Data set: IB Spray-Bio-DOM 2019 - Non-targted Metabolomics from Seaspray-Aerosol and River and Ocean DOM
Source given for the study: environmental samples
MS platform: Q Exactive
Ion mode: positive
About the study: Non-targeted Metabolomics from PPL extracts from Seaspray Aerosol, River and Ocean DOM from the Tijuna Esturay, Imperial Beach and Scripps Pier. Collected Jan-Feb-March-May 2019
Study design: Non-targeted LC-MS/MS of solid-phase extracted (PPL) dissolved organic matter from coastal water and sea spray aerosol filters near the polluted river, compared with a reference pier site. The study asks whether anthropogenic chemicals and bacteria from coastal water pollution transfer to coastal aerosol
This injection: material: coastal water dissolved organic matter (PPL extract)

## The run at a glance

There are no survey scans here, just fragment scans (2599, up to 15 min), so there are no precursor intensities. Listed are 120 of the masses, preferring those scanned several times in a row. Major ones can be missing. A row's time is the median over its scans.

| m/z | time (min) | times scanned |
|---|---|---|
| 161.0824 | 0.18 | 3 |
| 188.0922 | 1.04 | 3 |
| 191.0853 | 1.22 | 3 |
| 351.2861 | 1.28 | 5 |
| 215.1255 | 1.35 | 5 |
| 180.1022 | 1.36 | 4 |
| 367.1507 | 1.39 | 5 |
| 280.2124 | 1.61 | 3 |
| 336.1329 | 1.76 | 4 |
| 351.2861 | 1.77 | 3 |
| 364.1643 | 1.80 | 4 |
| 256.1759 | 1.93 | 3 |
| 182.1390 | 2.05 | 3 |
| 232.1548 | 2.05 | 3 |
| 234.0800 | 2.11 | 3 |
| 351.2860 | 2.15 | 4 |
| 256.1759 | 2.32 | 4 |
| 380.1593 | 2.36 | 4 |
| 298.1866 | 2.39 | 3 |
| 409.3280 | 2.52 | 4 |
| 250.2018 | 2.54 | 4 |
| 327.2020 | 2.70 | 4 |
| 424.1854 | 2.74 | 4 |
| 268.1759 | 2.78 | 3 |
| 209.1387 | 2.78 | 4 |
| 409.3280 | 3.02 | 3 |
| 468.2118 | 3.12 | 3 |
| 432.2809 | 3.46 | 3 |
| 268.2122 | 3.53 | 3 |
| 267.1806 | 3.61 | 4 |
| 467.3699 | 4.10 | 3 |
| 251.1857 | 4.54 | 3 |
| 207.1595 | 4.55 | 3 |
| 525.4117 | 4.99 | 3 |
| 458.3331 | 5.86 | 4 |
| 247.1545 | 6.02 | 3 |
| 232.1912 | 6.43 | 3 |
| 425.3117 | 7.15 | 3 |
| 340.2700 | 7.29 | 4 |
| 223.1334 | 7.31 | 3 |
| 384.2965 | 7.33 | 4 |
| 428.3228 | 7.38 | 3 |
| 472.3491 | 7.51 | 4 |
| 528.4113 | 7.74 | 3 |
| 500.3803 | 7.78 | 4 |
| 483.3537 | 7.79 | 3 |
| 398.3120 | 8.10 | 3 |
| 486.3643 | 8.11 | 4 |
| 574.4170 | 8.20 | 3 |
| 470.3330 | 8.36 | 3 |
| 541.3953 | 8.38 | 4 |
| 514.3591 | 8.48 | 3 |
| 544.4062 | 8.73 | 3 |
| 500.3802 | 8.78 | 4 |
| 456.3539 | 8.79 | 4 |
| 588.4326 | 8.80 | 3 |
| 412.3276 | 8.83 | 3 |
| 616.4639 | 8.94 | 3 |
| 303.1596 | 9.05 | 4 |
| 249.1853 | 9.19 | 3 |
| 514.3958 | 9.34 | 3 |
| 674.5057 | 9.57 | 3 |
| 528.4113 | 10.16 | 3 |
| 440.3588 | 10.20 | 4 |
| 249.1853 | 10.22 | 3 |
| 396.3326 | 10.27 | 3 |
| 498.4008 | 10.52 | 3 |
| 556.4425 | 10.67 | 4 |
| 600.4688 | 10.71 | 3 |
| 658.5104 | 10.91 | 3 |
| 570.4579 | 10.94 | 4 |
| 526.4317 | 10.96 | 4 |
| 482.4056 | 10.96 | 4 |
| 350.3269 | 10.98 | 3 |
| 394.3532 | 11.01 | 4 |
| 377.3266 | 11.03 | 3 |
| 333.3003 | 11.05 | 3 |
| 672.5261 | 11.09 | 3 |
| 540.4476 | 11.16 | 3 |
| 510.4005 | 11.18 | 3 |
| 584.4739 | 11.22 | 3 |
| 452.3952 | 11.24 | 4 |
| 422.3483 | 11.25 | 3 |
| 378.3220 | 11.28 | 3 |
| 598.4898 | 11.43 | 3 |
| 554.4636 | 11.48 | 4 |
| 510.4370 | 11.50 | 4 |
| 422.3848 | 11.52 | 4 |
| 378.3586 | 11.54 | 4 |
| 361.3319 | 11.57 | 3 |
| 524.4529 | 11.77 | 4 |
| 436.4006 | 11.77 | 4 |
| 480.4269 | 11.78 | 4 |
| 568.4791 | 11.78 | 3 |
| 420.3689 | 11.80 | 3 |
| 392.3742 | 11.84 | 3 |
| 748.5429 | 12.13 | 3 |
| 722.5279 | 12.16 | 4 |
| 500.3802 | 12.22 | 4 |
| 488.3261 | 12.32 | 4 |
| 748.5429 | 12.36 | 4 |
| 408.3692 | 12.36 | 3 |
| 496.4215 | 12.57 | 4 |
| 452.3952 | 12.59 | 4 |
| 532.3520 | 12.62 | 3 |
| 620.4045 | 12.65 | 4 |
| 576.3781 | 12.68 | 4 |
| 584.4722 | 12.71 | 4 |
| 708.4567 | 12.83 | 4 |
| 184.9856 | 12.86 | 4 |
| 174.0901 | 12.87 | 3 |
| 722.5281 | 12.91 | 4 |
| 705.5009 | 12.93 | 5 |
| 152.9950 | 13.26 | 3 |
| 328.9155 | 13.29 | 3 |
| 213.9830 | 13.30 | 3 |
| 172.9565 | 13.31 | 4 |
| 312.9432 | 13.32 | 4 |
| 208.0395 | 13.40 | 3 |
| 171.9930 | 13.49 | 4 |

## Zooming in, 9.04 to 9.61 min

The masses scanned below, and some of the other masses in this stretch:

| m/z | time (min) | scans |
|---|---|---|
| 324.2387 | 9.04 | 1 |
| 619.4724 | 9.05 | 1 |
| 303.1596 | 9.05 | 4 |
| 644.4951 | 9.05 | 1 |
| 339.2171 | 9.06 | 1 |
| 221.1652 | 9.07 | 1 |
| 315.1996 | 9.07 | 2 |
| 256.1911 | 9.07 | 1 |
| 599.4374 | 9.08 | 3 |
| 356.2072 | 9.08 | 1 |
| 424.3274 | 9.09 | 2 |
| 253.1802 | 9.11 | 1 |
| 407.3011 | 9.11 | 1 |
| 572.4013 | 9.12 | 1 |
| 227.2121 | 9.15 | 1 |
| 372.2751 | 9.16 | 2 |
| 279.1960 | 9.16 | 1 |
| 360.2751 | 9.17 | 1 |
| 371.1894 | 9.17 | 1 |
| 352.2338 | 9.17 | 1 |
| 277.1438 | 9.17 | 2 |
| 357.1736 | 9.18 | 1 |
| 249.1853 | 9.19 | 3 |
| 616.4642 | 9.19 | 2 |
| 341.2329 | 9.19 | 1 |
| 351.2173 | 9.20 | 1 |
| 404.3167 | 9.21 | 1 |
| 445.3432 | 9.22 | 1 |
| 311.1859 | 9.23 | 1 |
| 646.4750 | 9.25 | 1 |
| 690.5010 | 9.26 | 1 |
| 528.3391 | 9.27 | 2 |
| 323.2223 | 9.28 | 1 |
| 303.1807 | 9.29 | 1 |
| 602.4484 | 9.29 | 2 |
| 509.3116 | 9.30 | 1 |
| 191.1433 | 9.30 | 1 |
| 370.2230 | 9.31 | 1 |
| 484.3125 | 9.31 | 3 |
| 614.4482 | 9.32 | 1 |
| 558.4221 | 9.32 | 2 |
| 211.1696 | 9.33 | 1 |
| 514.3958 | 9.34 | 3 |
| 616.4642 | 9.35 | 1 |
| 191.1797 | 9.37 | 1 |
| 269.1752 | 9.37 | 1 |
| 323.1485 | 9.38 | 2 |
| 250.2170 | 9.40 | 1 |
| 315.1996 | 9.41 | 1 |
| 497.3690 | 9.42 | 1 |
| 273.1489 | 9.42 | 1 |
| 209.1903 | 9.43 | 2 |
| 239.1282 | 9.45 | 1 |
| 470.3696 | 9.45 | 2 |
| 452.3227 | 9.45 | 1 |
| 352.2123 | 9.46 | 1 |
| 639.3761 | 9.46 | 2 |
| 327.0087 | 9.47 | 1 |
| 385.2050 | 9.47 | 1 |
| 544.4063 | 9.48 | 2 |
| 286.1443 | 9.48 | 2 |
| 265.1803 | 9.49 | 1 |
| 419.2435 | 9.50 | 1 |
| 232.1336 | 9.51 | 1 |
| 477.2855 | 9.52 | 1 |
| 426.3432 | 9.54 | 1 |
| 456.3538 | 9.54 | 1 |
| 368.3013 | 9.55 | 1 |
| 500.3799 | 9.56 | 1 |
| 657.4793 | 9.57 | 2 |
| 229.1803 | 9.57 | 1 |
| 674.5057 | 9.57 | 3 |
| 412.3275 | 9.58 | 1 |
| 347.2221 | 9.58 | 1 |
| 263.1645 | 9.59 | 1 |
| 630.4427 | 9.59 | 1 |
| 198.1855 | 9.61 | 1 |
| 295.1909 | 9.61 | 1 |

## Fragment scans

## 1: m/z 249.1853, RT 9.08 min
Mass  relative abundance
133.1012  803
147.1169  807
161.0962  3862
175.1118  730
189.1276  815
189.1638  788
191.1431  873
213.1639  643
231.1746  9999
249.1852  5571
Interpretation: Likely formula C16H24O2 ([M+H]+, ion C16H25O2+).
Ranked candidates for C16H24O2 [M+H]+: CC1=C2CC3CC(CO)C(C)C2(CC1=O)C3(C)C 0.13 | CCCC1CCC2=C(CCC3(C)C2=CCC3O)O1 0.08 | CC1(C)CCCC2(C)C1=CC(=O)C1(C)OCCC21 0.04 | other 0.75

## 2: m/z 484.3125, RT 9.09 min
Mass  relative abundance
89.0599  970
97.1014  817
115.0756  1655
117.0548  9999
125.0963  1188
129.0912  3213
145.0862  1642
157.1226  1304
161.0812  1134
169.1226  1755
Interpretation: Tentative composition C22H46NO10+.

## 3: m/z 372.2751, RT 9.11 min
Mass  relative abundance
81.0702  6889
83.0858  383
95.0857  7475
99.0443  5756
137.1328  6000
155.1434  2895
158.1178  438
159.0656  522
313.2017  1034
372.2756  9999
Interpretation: Peaks explained: 95.0857 C7H11+, 81.0702 C6H9+. The ion is C20H38NO5+.

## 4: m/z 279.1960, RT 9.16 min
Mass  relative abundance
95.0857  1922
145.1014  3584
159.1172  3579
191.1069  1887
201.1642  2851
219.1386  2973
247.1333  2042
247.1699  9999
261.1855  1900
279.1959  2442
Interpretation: The ion is C17H27O3+.

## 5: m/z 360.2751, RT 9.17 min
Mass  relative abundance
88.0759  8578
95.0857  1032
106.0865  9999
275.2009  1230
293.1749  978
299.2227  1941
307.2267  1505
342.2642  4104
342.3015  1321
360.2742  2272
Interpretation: Assigned ions: 342.2642 C19H36NO4+, 106.0865 C4H12NO2+, 88.0759 C4H10NO+. Likely formula C19H37NO5 ([M+H]+, ion C19H38NO5+).

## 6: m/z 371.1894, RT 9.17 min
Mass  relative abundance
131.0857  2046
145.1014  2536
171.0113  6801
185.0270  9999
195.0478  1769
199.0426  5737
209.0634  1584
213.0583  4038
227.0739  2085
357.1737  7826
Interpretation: Likely formula C19H30O5S ([M+H]+, ion C19H31O5S+).

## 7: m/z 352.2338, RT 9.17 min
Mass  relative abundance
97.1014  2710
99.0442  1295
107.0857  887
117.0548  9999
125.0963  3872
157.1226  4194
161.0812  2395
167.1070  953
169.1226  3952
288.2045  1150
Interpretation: Likely formula C16H30O7 ([M+NH4]+, ion C16H34NO7+).

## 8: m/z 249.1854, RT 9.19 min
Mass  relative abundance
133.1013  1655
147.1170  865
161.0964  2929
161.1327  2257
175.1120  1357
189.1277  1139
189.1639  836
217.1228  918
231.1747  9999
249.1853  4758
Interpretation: Assigned product ions: 231.1747 C16H23O+, 189.1277 C13H17O+, 175.1120 C12H15O+, 161.1327 C12H17+, 161.0964 C11H13O+, 147.1170 C11H15+. Likely formula C16H24O2 ([M+H]+, ion C16H25O2+).

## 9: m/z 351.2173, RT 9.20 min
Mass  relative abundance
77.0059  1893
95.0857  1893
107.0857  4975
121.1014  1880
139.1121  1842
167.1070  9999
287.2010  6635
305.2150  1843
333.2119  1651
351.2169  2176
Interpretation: Likely formula C20H30O5 ([M+H]+, ion C20H31O5+).

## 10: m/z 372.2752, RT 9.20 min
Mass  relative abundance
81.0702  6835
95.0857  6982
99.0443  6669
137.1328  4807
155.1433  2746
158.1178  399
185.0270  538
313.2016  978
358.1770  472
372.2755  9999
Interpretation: Peaks explained: 313.2016 C17H29O5+, 155.1433 C10H19O+, 137.1328 C10H17+, 99.0443 C5H7O2+, 95.0857 C7H11+, 81.0702 C6H9+. The ion is C20H38NO5+.

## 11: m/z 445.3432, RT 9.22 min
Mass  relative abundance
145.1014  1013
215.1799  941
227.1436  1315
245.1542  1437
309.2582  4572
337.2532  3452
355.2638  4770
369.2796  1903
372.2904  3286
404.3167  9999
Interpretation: Tentative composition C27H45N2O3+.

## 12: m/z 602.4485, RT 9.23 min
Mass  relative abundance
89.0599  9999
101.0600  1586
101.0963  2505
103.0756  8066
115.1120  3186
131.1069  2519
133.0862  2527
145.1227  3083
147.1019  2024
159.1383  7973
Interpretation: Likely formula C29H60O11 ([M+NH4]+, ion C29H64NO11+). Class: Organooxygen compounds.

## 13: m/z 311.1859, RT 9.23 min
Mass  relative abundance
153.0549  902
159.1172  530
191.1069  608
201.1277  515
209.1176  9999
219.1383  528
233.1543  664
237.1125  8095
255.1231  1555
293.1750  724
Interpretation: Tentative composition C17H27O5+.

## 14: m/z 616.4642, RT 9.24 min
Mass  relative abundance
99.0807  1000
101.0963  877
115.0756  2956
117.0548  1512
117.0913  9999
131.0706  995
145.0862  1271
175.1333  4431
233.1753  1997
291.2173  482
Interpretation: PPG (10), CC(O)COC(C)COC(C)COC(C)COC(C)COC(C)COC(C)COC(C)COC(C)COC(C)CO or a close isomer (C30H62O11, [M+NH4]+). Class: Organooxygen compounds.
Ranked candidates for C30H62O11 [M+NH4]+: PPG (10), CC(O)COC(C)COC(C)COC(C)COC(C)COC(C)COC(C)COC(C)COC(C)COC(C)CO 0.47 | CC(O)COC(C)COC(C)COC(C)COC(C)COCC(C)OCC(C)OCC(C)OCC(C)OCC(C)O 0.10 | other 0.43

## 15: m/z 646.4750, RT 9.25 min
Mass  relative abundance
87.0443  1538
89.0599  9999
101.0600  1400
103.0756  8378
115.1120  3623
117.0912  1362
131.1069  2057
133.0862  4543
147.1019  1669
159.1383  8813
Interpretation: Likely formula C31H64O12 ([M+NH4]+, ion C31H68NO12+).

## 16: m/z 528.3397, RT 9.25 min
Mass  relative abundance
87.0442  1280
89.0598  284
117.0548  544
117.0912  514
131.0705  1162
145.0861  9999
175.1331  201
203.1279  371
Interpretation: Assigned product ions: 145.0861 C7H13O3+, 131.0705 C6H11O3+, 117.0912 C6H13O2+, 117.0548 C5H9O3+, 87.0442 C4H7O2+. Likely formula C24H46O11 ([M+NH4]+, ion C24H50NO11+).
Ranked candidates for C24H46O11 [M+NH4]+: C=CCOCCOCCOCCOCCOCCOCCOCCOCCOCCC(=O)OCC 0.13 | CCOC(=O)CCOCCOCCOCCOCCOCCOCCOCCOC1CCCCO1 0.12 | other 0.75

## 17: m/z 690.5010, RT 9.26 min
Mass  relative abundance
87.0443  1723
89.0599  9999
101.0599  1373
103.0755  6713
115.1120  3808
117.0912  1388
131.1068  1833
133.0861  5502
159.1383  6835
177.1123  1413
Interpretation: Fragments: 159.1383 C9H19O2+, 115.1120 C7H15O+, 103.0755 C5H11O2+, 89.0599 C4H9O2+. Likely formula C33H68O13 ([M+NH4]+, ion C33H72NO13+). Class: Organooxygen compounds.

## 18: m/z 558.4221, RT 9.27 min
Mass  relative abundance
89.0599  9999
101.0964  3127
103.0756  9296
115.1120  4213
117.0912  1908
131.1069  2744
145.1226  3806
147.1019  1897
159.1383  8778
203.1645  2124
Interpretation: Likely formula C27H56O10 ([M+NH4]+, ion C27H60NO10+). Class: Organooxygen compounds.
Ranked candidates for C27H56O10 [M+NH4]+: CCCCCOCCOCCOCCOCCOCCOCCOCCOCCOCCOCCCC 0.11 | other 0.89

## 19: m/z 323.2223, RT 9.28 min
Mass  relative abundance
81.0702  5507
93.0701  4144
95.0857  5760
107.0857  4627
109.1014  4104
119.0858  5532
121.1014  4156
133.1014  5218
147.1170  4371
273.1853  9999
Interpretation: The ion is C19H31O4+.

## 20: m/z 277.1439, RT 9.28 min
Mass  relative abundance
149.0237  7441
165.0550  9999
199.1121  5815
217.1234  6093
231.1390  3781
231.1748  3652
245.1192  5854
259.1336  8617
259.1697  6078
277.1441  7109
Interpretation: Assigned ions: 259.1336 C16H19O3+, 165.0550 C9H9O3+. The ion is C16H21O4+.

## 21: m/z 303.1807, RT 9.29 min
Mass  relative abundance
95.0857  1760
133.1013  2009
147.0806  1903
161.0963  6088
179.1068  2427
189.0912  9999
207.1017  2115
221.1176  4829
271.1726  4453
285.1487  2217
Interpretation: Likely formula C15H26O6 ([M+H]+, ion C15H27O6+).

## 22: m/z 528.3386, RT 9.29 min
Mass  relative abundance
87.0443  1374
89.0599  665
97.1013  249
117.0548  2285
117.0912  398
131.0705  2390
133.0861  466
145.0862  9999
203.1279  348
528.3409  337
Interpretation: Peaks explained: 145.0862 C7H13O3+, 131.0705 C6H11O3+, 117.0548 C5H9O3+, 89.0599 C4H9O2+, 87.0443 C4H7O2+. Likely formula C24H46O11 ([M+NH4]+, ion C24H50NO11+).
Ranked candidates for C24H46O11 [M+NH4]+: C=CCOCCOCCOCCOCCOCCOCCOCCOCCOCCC(=O)OCC 0.13 | CCOC(=O)CCOCCOCCOCCOCCOCCOCCOCCOC1CCCCO1 0.12 | other 0.75

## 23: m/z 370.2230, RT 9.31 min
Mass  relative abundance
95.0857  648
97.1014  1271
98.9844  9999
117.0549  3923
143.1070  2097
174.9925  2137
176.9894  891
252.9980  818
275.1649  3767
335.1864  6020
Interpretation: Neutral losses: H2O + NH3 to 335.1864. Assigned product ions: 335.1864 C19H27O5+, 117.0549 C5H9O3+. Likely formula C19H28O6 ([M+NH4]+, ion C19H32NO6+).

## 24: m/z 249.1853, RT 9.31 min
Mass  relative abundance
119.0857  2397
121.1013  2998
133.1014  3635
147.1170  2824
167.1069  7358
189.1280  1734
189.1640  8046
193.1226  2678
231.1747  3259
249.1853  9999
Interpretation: Likely formula C16H24O2 ([M+H]+, ion C16H25O2+).

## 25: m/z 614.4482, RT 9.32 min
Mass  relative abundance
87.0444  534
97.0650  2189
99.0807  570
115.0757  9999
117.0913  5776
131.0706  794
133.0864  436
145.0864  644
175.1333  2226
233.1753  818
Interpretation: Fragments: 175.1333 C9H19O3+, 117.0913 C6H13O2+, 115.0757 C6H11O2+. Likely formula C30H60O11 ([M+NH4]+, ion C30H64NO11+). Class: Organooxygen compounds.
Ranked candidates for C30H60O11 [M+NH4]+: CC(O)COC(C)COC(C)COC(C)COC(C)COC(C)COC(C)COC(C)COC(C)COCC1CO1 (in silico) 0.14 | CC(CO)OCC(C)OCC(C)OCC(C)OCC(C)OCC(C)OCC(C)OCC(C)OCC(C)OCC1CO1 (in silico) 0.03 | other 0.83

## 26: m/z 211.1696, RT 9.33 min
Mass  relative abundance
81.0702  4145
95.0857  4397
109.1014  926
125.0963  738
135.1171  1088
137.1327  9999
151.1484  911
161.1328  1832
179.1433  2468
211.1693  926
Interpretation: The ion is C13H23O2+.

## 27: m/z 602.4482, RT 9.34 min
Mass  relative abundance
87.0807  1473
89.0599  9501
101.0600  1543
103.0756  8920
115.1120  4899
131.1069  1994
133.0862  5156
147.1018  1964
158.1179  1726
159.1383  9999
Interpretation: Fragment formulas: 159.1383 C9H19O2+, 89.0599 C4H9O2+. Likely formula C29H60O11 ([M+NH4]+, ion C29H64NO11+). Class: Organooxygen compounds.

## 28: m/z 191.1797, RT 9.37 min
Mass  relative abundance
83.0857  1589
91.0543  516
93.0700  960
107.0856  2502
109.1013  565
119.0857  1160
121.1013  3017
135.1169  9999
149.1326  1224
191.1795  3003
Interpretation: The ion is C14H23+.

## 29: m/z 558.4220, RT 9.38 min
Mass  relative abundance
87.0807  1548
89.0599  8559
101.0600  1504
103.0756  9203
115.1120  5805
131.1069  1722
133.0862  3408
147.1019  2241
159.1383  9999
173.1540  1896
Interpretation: Likely formula C27H56O10 ([M+NH4]+, ion C27H60NO10+). Class: Organooxygen compounds.
Ranked candidates for C27H56O10 [M+NH4]+: CCCCCOCCOCCOCCOCCOCCOCCOCCOCCOCCOCCCC 0.11 | other 0.89

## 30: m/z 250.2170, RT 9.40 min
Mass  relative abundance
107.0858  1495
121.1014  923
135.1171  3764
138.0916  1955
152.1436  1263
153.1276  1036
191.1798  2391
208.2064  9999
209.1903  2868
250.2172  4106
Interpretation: Fragments: 209.1903 C14H25O+, 208.2064 C14H26N+, 191.1798 C14H23+, 138.0916 C8H12NO+, 135.1171 C10H15+, 107.0858 C8H11+. The ion is C16H28NO+.

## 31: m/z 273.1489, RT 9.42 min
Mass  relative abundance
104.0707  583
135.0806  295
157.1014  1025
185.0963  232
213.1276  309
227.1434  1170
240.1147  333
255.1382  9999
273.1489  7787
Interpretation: Peaks explained: 255.1382 C17H19O2+, 227.1434 C16H19O+, 157.1014 C12H13+. The ion is C17H21O3+.

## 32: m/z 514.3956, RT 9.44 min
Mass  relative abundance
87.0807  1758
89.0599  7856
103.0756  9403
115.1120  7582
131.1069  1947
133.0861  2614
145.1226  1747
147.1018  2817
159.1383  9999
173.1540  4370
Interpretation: Likely formula C25H52O9 ([M+NH4]+, ion C25H56NO9+). Class: Organooxygen compounds.

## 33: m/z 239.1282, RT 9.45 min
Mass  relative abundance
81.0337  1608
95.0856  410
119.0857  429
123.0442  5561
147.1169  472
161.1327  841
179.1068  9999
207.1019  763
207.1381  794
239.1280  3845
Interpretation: Likely formula C13H18O4 ([M+H]+, ion C13H19O4+).

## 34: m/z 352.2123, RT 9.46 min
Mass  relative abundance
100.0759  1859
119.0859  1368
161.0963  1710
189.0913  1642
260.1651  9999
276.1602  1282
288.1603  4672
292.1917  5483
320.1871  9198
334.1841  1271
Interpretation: Likely formula C19H29NO5 ([M+H]+, ion C19H30NO5+).

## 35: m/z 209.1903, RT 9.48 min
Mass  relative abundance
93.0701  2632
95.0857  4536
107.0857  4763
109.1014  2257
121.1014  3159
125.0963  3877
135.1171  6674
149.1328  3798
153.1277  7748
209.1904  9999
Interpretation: Peaks explained: 153.1277 C10H17O+, 135.1171 C10H15+, 107.0857 C8H11+, 95.0857 C7H11+. The ion is C14H25O+.

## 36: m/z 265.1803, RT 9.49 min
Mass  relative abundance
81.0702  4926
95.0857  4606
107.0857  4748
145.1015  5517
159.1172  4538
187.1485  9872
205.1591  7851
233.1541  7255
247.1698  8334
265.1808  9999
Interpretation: Likely formula C16H24O3 ([M+H]+, ion C16H25O3+).

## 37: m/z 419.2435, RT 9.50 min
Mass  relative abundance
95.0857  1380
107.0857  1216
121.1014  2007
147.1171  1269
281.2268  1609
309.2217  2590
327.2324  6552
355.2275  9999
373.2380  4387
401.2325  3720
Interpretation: Assigned ions: 401.2325 C24H33O5+, 373.2380 C23H33O4+, 355.2275 C23H31O3+, 327.2324 C22H31O2+. The ion is C24H35O6+.

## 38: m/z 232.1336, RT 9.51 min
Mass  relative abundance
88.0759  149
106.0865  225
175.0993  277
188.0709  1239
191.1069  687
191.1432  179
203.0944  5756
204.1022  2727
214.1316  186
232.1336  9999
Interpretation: Level 2: 7-Diethylamino-4-methylcoumarin | C14H17NO2 | [M+H]+ | CCN(CC)c1ccc2c(C)cc(=O)oc2c1

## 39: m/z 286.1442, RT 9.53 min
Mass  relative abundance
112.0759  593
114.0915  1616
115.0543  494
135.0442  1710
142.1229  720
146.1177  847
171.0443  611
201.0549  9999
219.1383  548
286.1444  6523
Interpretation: The precursor loses C5H11N (piperidine) to 201.0549. Level 3: C17H19NO3 | [M+H]+ | Piperine or isomer | O=C(C=CC=Cc1ccc2c(c1)OCO2)N1CCCCC1

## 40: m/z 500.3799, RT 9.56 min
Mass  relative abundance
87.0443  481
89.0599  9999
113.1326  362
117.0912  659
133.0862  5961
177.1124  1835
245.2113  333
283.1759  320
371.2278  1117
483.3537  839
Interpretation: Likely formula C24H50O9 ([M+NH4]+, ion C24H54NO9+). Class: Organooxygen compounds.
Ranked candidates for C24H50O9 [M+NH4]+: CCCCCCCCOCCOCCOCCOCCOCCOCCOCCOCCO 0.47 | CCCCC(CC)COCCOCCOCCOCCOCCOCCOCCOCCO 0.05 | other 0.48

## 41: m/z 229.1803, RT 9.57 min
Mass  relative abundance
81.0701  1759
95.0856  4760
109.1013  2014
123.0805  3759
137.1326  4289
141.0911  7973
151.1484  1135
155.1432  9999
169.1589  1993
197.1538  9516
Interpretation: Fragment formulas: 197.1538 C12H21O2+, 155.1432 C10H19O+. Likely formula C13H24O3 ([M+H]+, ion C13H25O3+).

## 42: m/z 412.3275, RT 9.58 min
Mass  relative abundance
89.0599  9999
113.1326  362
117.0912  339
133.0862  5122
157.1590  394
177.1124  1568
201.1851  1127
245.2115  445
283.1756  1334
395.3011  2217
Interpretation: Fragments: 395.3011 C20H43O7+, 283.1756 C12H27O7+, 177.1124 C8H17O4+, 89.0599 C4H9O2+. Likely formula C20H42O7 ([M+NH4]+, ion C20H46NO7+). Class: Organooxygen compounds.
Ranked candidates for C20H42O7 [M+NH4]+: CCCCCCCCOCCOCCOCCOCCOCCOCCO 0.38 | CCCCC(CC)COCCOCCOCCOCCOCCOCCO 0.04 | other 0.58

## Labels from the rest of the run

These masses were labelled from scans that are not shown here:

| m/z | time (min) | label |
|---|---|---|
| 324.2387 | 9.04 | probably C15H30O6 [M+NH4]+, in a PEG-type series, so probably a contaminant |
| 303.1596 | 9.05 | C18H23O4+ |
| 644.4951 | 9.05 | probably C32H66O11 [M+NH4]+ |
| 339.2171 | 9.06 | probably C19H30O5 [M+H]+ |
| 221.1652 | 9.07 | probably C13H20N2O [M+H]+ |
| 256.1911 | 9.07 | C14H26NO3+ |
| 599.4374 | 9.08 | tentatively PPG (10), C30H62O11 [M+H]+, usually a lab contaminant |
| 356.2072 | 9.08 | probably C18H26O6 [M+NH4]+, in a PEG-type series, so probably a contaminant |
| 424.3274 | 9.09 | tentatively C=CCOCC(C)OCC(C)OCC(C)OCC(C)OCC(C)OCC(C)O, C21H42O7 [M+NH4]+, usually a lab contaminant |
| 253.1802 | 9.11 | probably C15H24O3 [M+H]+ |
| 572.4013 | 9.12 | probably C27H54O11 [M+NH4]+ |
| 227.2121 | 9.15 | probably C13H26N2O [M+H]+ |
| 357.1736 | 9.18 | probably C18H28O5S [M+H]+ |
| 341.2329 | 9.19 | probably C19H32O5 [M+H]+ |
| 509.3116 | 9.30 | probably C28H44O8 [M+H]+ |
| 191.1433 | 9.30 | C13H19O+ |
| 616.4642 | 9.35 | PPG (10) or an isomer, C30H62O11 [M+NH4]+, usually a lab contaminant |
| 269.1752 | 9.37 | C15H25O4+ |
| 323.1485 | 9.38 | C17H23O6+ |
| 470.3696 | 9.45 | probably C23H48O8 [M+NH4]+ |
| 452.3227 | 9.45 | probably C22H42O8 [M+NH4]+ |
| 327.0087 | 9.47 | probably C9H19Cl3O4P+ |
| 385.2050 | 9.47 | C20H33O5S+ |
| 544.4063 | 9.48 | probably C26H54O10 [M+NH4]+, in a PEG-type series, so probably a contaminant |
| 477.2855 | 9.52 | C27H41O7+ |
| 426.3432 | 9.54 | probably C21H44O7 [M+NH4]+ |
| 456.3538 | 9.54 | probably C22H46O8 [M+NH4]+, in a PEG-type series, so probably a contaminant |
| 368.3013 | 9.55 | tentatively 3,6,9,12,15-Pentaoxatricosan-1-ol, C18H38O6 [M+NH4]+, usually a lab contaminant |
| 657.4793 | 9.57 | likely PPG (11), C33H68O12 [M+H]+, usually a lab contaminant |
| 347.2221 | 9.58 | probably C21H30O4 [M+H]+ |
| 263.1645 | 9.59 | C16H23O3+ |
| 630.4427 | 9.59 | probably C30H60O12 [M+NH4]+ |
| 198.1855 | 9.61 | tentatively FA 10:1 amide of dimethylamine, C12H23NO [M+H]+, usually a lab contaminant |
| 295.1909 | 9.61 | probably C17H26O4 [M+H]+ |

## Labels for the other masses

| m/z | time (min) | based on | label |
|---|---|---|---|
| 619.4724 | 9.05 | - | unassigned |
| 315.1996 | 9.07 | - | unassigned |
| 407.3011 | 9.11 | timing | probably [M+H]+ of the molecule that gives 424.3274 (tentatively C=CCOCC(C)OCC(C)OCC(C)OCC(C)OCC(C)OCC(C)O), usually a lab contaminant |
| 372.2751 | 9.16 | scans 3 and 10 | C20H38NO5+ |
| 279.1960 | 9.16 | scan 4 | C17H27O3+ |
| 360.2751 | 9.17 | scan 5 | probably C19H37NO5 [M+H]+ |
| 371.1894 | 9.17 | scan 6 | probably C19H30O5S [M+H]+ |
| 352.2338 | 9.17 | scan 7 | probably C16H30O7 [M+NH4]+ |
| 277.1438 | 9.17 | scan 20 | C16H21O4+ |
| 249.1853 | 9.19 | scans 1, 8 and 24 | probably C16H24O2 [M+H]+ |
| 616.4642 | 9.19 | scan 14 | PPG (10) or an isomer, C30H62O11 [M+NH4]+, usually a lab contaminant |
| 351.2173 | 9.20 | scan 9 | probably C20H30O5 [M+H]+ |
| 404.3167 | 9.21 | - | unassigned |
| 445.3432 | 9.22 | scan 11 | tentatively C27H45N2O3+ |
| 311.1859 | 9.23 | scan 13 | tentatively C17H27O5+ |
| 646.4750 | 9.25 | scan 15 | probably C31H64O12 [M+NH4]+ |
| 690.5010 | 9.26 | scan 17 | probably C33H68O13 [M+NH4]+ |
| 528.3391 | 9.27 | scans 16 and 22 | probably C24H46O11 [M+NH4]+ |
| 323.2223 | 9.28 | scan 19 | C19H31O4+ |
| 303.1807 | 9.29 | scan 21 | probably C15H26O6 [M+H]+ |
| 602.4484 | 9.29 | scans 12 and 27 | probably C29H60O11 [M+NH4]+ |
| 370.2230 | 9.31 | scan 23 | probably C19H28O6 [M+NH4]+ |
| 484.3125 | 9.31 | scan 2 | tentatively C22H46NO10+ |
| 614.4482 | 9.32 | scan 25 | probably C30H60O11 [M+NH4]+ |
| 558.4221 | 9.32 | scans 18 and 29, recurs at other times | probably C27H56O10 [M+NH4]+ (perhaps background, or a peak's tail) |
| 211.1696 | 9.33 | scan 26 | C13H23O2+ |
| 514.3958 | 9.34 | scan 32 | probably C25H52O9 [M+NH4]+ |
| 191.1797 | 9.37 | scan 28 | C14H23+ |
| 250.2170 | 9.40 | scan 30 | C16H28NO+ |
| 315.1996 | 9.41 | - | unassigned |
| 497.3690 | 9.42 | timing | probably [M+H]+ of the molecule that gives 514.3958 (C25H52O9) |
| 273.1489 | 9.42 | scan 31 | C17H21O3+ |
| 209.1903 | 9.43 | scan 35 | C14H25O+ |
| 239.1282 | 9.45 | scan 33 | probably C13H18O4 [M+H]+ |
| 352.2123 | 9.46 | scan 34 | probably C19H29NO5 [M+H]+ |
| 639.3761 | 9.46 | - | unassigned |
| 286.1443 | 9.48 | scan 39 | tentatively Piperine or an isomer, C17H19NO3 [M+H]+ |
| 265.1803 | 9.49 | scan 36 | probably C16H24O3 [M+H]+ |
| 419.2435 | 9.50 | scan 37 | C24H35O6+ |
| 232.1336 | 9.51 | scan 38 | putatively 7-Diethylamino-4-methylcoumarin, C14H17NO2 [M+H]+, usually a lab contaminant |
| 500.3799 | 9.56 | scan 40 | probably C24H50O9 [M+NH4]+, in a PEG-type series, so probably a contaminant |
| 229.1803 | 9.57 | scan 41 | probably C13H24O3 [M+H]+ |
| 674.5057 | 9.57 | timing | probably [M+NH4]+ of the molecule that gives 657.4793 (likely PPG (11)), usually a lab contaminant |
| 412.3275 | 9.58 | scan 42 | probably C20H42O7 [M+NH4]+, in a PEG-type series, so probably a contaminant |

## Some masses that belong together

- At 9.09 min, 2 masses probably come from one molecule, tentatively C=CCOCC(C)OCC(C)OCC(C)OCC(C)OCC(C)OCC(C)O (C21H42O7), usually a lab contaminant: 424.3274 [M+NH4]+ and 407.3011 [M+H]+.
- At 9.34 min, 2 masses probably come from one molecule, C25H52O9: 514.3958 [M+NH4]+ and 497.3690 [M+H]+.
- At 9.57 min, 2 masses probably come from one molecule, likely PPG (11) (C33H68O12), usually a lab contaminant: 657.4793 [M+H]+ and 674.5057 [M+NH4]+.